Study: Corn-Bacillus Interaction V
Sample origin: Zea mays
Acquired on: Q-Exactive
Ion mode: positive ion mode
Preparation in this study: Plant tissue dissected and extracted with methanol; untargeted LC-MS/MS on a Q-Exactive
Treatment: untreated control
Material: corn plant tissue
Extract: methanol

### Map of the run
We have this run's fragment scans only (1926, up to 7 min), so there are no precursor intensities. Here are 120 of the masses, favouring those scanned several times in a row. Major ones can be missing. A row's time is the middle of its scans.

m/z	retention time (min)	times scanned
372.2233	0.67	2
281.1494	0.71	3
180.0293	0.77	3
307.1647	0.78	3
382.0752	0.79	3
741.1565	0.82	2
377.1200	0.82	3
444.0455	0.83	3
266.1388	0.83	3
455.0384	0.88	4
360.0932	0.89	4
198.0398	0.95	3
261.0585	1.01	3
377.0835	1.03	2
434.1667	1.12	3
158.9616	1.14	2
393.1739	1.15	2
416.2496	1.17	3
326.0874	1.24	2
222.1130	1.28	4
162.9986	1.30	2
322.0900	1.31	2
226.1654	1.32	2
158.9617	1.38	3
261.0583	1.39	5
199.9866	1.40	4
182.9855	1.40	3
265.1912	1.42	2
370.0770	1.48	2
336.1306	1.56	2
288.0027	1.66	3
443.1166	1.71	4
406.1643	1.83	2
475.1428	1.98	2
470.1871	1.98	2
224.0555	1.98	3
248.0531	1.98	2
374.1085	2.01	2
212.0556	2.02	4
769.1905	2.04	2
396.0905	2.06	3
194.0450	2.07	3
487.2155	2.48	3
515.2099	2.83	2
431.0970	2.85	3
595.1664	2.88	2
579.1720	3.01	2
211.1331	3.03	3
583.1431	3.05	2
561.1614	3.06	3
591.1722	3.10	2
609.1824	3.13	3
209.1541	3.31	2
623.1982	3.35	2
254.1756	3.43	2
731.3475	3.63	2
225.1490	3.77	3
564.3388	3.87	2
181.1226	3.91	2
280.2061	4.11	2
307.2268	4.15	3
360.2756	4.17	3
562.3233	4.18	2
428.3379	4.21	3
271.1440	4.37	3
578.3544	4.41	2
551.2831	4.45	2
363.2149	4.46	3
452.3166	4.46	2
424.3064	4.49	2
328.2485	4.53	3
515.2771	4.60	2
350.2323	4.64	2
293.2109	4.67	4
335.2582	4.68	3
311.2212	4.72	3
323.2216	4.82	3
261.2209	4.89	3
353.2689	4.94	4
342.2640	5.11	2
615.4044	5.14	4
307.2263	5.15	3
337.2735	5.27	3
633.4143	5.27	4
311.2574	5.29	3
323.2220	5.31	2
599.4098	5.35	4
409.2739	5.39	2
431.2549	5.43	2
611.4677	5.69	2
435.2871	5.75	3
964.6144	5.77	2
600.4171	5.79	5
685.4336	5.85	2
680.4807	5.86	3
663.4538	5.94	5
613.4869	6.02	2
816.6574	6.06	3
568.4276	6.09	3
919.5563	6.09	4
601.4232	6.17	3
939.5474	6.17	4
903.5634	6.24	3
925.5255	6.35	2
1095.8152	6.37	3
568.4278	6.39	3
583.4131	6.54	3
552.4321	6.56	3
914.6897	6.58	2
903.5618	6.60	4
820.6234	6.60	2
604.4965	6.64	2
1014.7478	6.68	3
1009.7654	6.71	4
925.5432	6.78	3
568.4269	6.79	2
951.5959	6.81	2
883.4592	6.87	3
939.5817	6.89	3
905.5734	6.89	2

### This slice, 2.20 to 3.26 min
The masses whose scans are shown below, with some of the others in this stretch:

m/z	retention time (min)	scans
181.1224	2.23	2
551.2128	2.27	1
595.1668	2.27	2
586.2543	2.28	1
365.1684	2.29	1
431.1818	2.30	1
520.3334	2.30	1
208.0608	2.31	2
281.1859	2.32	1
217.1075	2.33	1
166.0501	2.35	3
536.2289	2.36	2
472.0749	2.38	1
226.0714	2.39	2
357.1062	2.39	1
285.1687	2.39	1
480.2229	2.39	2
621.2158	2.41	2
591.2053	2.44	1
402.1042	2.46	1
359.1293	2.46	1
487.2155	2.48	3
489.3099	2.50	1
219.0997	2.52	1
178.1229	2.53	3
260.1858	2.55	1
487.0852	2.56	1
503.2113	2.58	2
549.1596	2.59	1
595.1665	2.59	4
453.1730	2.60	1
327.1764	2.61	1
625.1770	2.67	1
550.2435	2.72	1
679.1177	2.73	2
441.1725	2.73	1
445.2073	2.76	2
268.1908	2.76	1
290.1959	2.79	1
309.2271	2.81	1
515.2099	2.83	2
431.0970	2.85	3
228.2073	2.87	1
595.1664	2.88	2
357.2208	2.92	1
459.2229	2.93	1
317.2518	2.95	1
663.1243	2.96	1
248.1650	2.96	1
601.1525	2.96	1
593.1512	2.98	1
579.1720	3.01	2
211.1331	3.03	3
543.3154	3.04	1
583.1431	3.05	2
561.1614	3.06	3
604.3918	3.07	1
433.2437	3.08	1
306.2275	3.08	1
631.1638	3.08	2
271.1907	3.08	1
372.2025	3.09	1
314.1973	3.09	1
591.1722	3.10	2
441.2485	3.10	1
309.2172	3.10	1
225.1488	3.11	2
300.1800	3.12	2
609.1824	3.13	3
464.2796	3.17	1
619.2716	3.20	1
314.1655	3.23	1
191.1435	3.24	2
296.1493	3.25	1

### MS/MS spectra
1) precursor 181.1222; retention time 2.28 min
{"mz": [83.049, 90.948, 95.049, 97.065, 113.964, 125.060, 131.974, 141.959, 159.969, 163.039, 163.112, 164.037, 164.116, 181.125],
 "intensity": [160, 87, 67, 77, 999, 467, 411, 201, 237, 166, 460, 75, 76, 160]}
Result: Composition C11H17O2+; not identified further. This scan alone may not settle the call. Some main peaks are unassigned, so the spectrum may be mixed.

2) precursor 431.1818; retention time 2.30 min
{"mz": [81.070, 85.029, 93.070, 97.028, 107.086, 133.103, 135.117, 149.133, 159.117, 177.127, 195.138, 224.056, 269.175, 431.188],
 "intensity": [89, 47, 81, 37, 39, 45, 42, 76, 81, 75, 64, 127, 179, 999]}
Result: Tentative formulas, best first: C22H27N2O7+ 0.57. If right, neutral C22H26N2O7, [M+H]+. If C22H27N2O7+: fragment formulas: 224.056 C10H10NO5+, 195.138 C12H19O2+, 177.127 C12H17O+, 159.117 C12H15+, 149.133 C11H17+, 135.117 C10H15+, 107.086 C8H11+, 97.028 C5H5O2+, 93.070 C7H9+, 85.029 C4H5O2+, 81.070 C6H9+. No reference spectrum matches.

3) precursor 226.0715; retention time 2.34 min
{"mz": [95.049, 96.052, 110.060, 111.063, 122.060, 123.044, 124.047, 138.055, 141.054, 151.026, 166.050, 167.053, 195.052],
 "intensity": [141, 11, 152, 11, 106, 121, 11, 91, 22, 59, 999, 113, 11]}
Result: Formula C10H11NO5, ion [M+H]+. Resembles HDMBOA (c1cc(OC)cc2c1N(OC)C(=O)C(O)O2) but not peak for peak; possibly an isomer. (Benzoxazines).
Peak formulas, by exact mass:
- m/z 166.050 C8H8NO3+
- m/z 138.055 C7H8NO2+
- m/z 122.060 C7H8NO+
- m/z 110.060 C6H8NO+

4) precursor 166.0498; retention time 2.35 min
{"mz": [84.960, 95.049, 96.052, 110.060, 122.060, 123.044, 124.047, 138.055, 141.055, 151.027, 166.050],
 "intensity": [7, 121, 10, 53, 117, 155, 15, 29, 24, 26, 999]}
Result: Tentative: Coixol (C8H7NO3, [M+H]+), c12cc(OC)ccc1[nH]c(=O)o2, or a close isomer. Belongs to Organoheterocyclic compounds / Benzoxazoles.
Peak formulas, by exact mass:
- m/z 166.050 C8H8NO3+ precursor
- m/z 151.027 C7H5NO3+•
- m/z 138.055 C7H8NO2+
- m/z 123.044 C7H7O2+
- m/z 122.060 C7H8NO+
- m/z 110.060 C6H8NO+
- m/z 95.049 C6H7O+

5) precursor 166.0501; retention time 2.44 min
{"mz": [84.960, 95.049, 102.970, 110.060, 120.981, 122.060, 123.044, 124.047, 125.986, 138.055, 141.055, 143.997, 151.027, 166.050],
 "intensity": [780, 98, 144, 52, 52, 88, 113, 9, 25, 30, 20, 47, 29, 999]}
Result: Composition C8H8NO3+; not identified further. Possibly formed in the source.

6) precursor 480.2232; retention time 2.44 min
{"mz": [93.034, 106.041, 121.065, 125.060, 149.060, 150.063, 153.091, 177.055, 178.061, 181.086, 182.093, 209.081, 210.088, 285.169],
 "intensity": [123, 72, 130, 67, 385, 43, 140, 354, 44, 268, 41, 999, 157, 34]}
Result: Likely formula C24H30O9 ([M+NH4]+, ion C24H34NO9+). Confidence 0.96.
Peak formulas, by exact mass:
- m/z 210.088 C11H14O4+•
- m/z 209.081 C11H13O4+
- m/z 181.086 C10H13O3+
- m/z 177.055 C10H9O3+
- m/z 153.091 C9H13O2+
- m/z 149.060 C9H9O2+
- m/z 125.060 C7H9O2+
- m/z 121.065 C8H9O+
- m/z 93.034 C6H5O+

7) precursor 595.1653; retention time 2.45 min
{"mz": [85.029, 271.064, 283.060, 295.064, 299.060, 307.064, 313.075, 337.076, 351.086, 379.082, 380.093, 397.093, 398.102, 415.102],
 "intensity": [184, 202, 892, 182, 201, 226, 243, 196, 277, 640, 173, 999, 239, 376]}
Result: Composition C27H31O15+; not identified further. Confidence 1.00.
Peak formulas, by exact mass:
- m/z 415.102 C21H19O9+
- m/z 398.102 C21H18O8+•
- m/z 397.093 C21H17O8+
- m/z 351.086 C20H15O6+
- m/z 337.076 C12H17O11+
- m/z 283.060 C16H11O5+
- m/z 85.029 C4H5O2+

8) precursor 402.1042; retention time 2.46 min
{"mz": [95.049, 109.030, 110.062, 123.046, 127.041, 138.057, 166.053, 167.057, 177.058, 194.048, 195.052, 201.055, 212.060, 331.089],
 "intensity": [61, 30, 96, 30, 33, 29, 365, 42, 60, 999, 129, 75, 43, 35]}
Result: Tentative composition C16H20NO11+. Another ion of the same compound would help confirm this. Some main peaks are unassigned, so the spectrum may be mixed.

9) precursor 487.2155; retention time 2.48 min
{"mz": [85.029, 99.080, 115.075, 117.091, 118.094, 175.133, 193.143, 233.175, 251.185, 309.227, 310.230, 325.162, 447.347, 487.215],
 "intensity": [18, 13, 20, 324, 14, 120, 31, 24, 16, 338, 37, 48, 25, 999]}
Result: Tentative composition C21H36NaO11+. Confidence 0.75.
Peak formulas, by exact mass:
- m/z 487.215 C21H36NaO11+ precursor
- m/z 325.162 C15H26NaO6+
- m/z 309.227 C15H33O6+
- m/z 251.185 C12H27O5+
- m/z 233.175 C12H25O4+
- m/z 193.143 C9H21O4+
- m/z 175.133 C9H19O3+
- m/z 117.091 C6H13O2+
- m/z 115.075 C6H11O2+
- m/z 85.029 C4H5O2+

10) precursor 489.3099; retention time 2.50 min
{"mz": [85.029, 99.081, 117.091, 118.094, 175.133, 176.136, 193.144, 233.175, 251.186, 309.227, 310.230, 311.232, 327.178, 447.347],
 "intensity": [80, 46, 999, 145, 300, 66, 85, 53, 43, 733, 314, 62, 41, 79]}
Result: Likely formula C21H42O11 ([M+NH4]+, ion C21H46NO11+). What was isolated is the M+1 isotope of that ion. Confidence 0.88.

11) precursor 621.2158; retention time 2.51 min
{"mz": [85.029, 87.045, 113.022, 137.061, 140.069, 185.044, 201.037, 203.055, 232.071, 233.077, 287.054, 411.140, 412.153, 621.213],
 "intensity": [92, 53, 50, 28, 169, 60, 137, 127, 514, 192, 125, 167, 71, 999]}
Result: Likely formula C28H38O14 ([M+Na]+, ion C28H38NaO14+). Confidence 0.96.
Possible structures for C28H38O14 [M+Na]+ (probability):
- COc1cc(C(OC2OC(CO)C(O)C(O)C2O)C(CO)Oc2c(OC)cc(C=CCO)cc2OC)cc(OC)c1O (0.08)
- COc1cc(C(O)C(COC2OC(CO)C(O)C(O)C2O)Oc2c(OC)cc(CC=CO)cc2OC)cc(OC)c1O (0.07)
- other (0.85)
Peak formulas, by exact mass:
- m/z 621.213 C28H38NaO14+ precursor
- m/z 411.140 C21H24NaO7+
- m/z 232.071 C11H13NaO4+•
- m/z 203.055 C8H11O6+
- m/z 201.037 C6H10NaO6+
- m/z 185.044 C8H9O5+
- m/z 113.022 C3H6NaO3+
- m/z 87.045 C4H7O2+
- m/z 85.029 C4H5O2+

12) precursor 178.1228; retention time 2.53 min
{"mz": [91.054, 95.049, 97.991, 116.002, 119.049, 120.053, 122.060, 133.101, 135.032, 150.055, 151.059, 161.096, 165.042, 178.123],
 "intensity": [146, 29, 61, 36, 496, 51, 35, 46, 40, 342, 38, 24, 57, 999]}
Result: Composition C11H16NO+; not identified further. Confidence 0.96.
Peak formulas, by exact mass:
- m/z 178.123 C11H16NO+ precursor
- m/z 161.096 C11H13O+
- m/z 133.101 C10H13+
- m/z 122.060 C7H8NO+
- m/z 119.049 C8H7O+
- m/z 95.049 C6H7O+
- m/z 91.054 C7H7+

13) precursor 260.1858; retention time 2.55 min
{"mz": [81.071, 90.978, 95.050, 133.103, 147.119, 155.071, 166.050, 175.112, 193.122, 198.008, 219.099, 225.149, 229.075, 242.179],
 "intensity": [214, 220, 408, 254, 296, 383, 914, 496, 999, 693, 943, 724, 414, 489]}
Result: Losses from the precursor: H2O + NH3 to 225.149. Low-mass fragments fit 81.071 C6H9+. No formula scored well. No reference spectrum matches.

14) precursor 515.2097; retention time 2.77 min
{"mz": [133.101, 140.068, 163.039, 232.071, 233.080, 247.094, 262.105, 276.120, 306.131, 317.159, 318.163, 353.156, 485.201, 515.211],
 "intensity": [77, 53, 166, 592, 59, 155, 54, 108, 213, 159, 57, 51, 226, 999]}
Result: Tentative composition C22H36NaO12+. Another ion of the same compound would help confirm this. Confidence 0.64.
Peak formulas, by exact mass:
- m/z 515.211 C22H36NaO12+ precursor
- m/z 485.201 C21H34NaO11+
- m/z 353.156 C16H26NaO7+
- m/z 317.159 C15H25O7+
- m/z 247.094 C12H16NaO4+
- m/z 233.080 C13H13O4+
- m/z 232.071 C11H13NaO4+•
- m/z 163.039 C9H7O3+
- m/z 133.101 C10H13+

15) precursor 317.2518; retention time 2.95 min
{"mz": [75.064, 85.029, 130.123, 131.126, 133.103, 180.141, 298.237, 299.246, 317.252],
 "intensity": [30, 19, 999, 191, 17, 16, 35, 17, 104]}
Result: Tentative composition C17H34NO4+. What was isolated is the M+1 isotope of that ion. Confidence 0.78.

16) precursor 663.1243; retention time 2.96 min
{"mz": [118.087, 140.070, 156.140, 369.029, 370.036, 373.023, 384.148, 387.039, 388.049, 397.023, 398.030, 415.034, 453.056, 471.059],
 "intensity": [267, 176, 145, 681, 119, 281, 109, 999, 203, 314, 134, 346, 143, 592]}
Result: Low-mass fragments fit 118.087 C5H12NO2+. No formula scored well. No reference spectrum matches.

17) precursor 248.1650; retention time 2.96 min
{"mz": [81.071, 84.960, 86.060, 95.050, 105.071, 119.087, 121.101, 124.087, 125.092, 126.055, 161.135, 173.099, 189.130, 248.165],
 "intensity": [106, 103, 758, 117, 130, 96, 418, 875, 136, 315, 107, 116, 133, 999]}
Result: Tentative composition C15H22NO2+.

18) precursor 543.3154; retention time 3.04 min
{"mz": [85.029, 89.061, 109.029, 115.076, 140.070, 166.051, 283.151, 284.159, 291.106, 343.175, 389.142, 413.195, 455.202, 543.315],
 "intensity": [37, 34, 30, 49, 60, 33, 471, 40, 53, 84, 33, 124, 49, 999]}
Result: Low-mass fragments fit 115.076 C6H11O2+, 109.029 C6H5O2+, 89.061 C4H9O2+, 85.029 C4H5O2+. No formula scored well. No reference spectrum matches.

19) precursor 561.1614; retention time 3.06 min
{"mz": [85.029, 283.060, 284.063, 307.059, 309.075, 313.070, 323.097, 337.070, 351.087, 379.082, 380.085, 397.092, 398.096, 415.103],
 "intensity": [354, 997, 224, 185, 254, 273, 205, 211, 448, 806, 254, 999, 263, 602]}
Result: [M+H]+ of C27H28O13: cassiaoccidentalin A, CC1OC(c2c(O)cc3oc(-c4ccc(O)cc4)cc(=O)c3c2O)C(OC2OC(C)C(O)C(O)C2O)C(=O)C1O, or an isomer much like it. Confidence 0.92. Likely class: Flavonoids.
Possible structures for C27H28O13 [M+H]+ (probability):
- cassiaoccidentalin A, CC1OC(c2c(O)cc3oc(-c4ccc(O)cc4)cc(=O)c3c2O)C(OC2OC(C)C(O)C(O)C2O)C(=O)C1O (0.17)
- CC1OC(c2c(O)cc(O)c3c(=O)cc(-c4ccc(O)cc4)oc23)C(OC2OC(C)C(O)C(O)C2O)C(=O)C1O (0.04)
- other (0.79)
Peak formulas, by exact mass:
- m/z 415.103 C21H19O9+
- m/z 397.092 C21H17O8+
- m/z 379.082 C21H15O7+
- m/z 351.087 C20H15O6+
- m/z 337.070 C19H13O6+
- m/z 323.097 C12H19O10+
- m/z 313.070 C17H13O6+
- m/z 309.075 C18H13O5+
- m/z 307.059 C18H11O5+
- m/z 283.060 C16H11O5+
- m/z 85.029 C4H5O2+

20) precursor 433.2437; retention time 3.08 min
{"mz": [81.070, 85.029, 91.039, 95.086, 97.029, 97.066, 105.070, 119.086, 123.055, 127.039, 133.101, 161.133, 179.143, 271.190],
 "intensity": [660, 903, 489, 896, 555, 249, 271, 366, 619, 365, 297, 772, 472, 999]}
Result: Tentative composition C21H37O9+. Another ion of the same compound would help confirm this. Confidence 0.64.
Peak formulas, by exact mass:
- m/z 271.190 C15H27O4+
- m/z 179.143 C12H19O+
- m/z 161.133 C12H17+
- m/z 133.101 C10H13+
- m/z 127.039 C6H7O3+
- m/z 119.086 C9H11+
- m/z 105.070 C8H9+
- m/z 97.066 C6H9O+
- m/z 97.029 C5H5O2+
- m/z 95.086 C7H11+
- m/z 91.039 C3H7O3+
- m/z 85.029 C4H5O2+
- m/z 81.070 C6H9+

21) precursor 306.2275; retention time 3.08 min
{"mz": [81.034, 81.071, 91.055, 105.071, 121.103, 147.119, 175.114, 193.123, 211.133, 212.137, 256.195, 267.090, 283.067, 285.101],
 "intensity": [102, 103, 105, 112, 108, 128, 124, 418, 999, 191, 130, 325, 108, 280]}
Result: Low-mass fragments fit 91.055 C7H7+, 81.071 C6H9+, 81.034 C5H5O+. No formula scored well. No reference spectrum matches.

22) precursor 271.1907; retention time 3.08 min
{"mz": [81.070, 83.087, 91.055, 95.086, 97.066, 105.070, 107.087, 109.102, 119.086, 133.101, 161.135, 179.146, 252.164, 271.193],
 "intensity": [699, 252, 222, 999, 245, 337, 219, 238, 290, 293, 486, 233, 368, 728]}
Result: Low-mass fragments fit 95.086 C7H11+, 81.070 C6H9+. No formula scored well. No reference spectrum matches.

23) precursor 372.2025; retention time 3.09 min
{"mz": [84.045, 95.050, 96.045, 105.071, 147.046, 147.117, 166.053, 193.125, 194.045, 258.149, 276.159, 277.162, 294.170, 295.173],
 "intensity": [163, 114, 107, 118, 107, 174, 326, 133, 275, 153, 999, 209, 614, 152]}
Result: Tentative composition C18H30NO7+. Confidence 0.73.
Peak formulas, by exact mass:
- m/z 294.170 C16H24NO4+
- m/z 276.159 C16H22NO3+
- m/z 258.149 C16H20NO2+
- m/z 194.045 C9H8NO4+
- m/z 147.117 C11H15+
- m/z 95.050 C6H7O+
- m/z 84.045 C4H6NO+

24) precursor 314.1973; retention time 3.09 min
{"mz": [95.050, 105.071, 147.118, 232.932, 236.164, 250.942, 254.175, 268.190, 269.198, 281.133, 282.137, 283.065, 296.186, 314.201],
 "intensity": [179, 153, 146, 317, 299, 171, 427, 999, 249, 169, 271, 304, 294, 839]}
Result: Losses from the precursor: H2O to 296.186. Low-mass fragments fit 105.071 C8H9+. No formula scored well. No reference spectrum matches.

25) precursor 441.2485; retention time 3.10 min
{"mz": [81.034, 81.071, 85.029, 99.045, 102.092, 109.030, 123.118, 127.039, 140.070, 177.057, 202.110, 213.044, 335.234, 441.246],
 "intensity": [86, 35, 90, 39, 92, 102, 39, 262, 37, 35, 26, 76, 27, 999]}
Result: Tentative composition C23H37O8+. Confidence 0.59.
Peak formulas, by exact mass:
- m/z 441.246 C23H37O8+ precursor
- m/z 127.039 C6H7O3+
- m/z 123.118 C9H15+
- m/z 99.045 C5H7O2+
- m/z 85.029 C4H5O2+
- m/z 81.034 C5H5O+

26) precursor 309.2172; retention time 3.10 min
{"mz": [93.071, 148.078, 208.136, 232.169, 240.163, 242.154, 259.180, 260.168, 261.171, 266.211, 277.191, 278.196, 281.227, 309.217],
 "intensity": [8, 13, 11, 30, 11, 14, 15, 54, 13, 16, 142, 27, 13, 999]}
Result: Tentative composition C17H29N2O3+. This scan alone may not settle the call. Confidence 0.71.
Peak formulas, by exact mass:
- m/z 309.217 C17H29N2O3+ precursor
- m/z 277.191 C16H25N2O2+
- m/z 266.211 C16H28NO2+
- m/z 259.180 C16H23N2O+
- m/z 242.154 C16H20NO+
- m/z 232.169 C15H22NO+
- m/z 93.071 C7H9+

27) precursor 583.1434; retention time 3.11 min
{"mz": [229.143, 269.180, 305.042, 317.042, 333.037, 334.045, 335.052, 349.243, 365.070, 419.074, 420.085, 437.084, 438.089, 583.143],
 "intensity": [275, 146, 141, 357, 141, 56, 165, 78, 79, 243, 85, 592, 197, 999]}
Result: Comes out with scan 19, and together they fit one molecule, C27H28O13, as [M+H]+ there and [M+Na]+ here. So this ion is probably C27H28NaO13+.
Possible structures for C27H28O13 [M+Na]+ (probability):
- Apimaysin, CC1OC(c2c(O)cc3oc(-c4ccc(O)cc4)cc(=O)c3c2O)C(OC2OC(C)C(O)C(O)C2O)C(O)C1=O (0.07)
- CC1OC(c2c(O)cc(O)c3c(=O)cc(-c4ccc(O)cc4)oc23)C(OC2OC(C)C(O)C(O)C2O)C(O)C1=O (in silico) (0.03)
- other (0.90)
Peak formulas, by exact mass:
- m/z 583.143 C27H28NaO13+ precursor
- m/z 437.084 C21H18NaO9+
- m/z 419.074 C21H16NaO8+
- m/z 365.070 C11H18NaO12+
- m/z 335.052 C17H12NaO6+
- m/z 333.037 C17H10NaO6+
- m/z 317.042 C17H10NaO5+
- m/z 305.042 C16H10NaO5+
- m/z 229.143 C12H21O4+

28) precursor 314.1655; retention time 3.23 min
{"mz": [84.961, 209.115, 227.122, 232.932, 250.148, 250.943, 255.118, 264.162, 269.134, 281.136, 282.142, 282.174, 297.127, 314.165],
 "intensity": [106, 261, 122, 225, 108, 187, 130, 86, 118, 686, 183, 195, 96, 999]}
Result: Tentative composition C14H26NaO6+. What was isolated is the M+1 isotope of that ion.

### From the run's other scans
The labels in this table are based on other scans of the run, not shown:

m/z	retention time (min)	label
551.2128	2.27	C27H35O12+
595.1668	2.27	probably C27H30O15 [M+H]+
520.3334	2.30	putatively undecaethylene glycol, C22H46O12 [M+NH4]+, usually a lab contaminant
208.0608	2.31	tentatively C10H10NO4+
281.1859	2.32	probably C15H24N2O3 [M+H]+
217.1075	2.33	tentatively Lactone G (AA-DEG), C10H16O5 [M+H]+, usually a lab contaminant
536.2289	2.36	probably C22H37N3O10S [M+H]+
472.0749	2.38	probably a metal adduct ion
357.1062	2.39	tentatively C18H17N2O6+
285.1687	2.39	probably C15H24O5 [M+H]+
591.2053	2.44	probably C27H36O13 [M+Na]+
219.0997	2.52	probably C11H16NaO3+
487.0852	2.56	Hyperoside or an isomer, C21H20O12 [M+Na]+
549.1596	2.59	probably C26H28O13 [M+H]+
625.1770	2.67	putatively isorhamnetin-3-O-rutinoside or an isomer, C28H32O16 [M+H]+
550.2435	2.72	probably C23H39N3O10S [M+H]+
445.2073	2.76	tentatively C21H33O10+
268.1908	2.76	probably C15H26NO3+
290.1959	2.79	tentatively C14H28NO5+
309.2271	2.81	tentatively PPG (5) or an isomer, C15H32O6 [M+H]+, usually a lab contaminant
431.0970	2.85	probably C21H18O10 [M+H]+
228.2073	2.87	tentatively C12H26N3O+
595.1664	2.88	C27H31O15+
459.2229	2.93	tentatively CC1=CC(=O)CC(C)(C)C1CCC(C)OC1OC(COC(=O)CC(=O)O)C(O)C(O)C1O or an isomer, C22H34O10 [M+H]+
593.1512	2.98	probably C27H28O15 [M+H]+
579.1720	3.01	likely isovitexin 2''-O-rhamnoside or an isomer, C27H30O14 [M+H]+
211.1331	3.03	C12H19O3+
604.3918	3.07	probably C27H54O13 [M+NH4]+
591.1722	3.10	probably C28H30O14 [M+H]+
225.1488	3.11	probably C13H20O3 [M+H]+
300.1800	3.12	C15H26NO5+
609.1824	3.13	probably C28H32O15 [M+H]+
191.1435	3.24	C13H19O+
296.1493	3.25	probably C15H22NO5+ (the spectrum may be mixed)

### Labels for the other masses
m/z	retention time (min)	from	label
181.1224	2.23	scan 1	probably C11H17O2+ (the spectrum may be mixed)
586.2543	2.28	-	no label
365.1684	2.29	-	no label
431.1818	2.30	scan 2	no label
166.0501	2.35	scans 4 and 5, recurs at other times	tentatively Coixol or an isomer, C8H7NO3 [M+H]+ (perhaps background, or a peak's tail)
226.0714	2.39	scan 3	tentatively HDMBOA or an isomer, C10H11NO5 [M+H]+
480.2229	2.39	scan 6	probably C24H30O9 [M+NH4]+
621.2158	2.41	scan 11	probably C28H38O14 [M+Na]+
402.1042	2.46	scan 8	tentatively C16H20NO11+ (the spectrum may be mixed)
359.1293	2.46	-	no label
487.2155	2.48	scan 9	tentatively C21H36NaO11+
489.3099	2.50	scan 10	perhaps an isotope peak of C21H46NO11+
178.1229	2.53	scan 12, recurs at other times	C11H16NO+ (perhaps background, or a peak's tail)
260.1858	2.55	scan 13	no label
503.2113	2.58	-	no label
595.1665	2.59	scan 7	C27H31O15+
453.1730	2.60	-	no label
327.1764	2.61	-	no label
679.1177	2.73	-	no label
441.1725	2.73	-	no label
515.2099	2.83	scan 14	tentatively C22H36NaO12+
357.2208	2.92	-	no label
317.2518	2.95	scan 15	perhaps an isotope peak of C17H34NO4+
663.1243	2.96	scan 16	no label
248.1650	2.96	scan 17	tentatively C15H22NO2+
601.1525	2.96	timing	probably [M+Na]+ of the molecule that gives 579.1720 (likely isovitexin 2''-O-rhamnoside or an isomer)
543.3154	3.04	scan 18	no label
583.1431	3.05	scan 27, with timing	probably [M+Na]+ of the molecule that gives 561.1614 (cassiaoccidentalin A or an isomer)
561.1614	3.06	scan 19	cassiaoccidentalin A or an isomer, C27H28O13 [M+H]+
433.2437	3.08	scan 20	tentatively C21H37O9+
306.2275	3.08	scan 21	no label
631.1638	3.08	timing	probably [M+Na]+ of the molecule that gives 609.1824 (C28H32O15)
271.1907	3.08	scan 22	no label
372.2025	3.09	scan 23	tentatively C18H30NO7+
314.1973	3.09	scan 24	no label
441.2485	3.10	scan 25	tentatively C23H37O8+
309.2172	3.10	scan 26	tentatively C17H29N2O3+
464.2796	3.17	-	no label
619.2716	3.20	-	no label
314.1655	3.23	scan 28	perhaps an isotope peak of C14H26NaO6+

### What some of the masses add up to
- At 3.01 min, 2 masses probably come from one molecule, likely isovitexin 2''-O-rhamnoside or an isomer (C27H30O14): 579.1720 [M+H]+ and 601.1525 [M+Na]+.
- At 3.06 min, 2 masses probably come from one molecule, cassiaoccidentalin A or an isomer (C27H28O13): 561.1614 [M+H]+ and 583.1431 [M+Na]+.
- At 3.13 min, 2 masses probably come from one molecule, C28H32O15: 609.1824 [M+H]+ and 631.1638 [M+Na]+.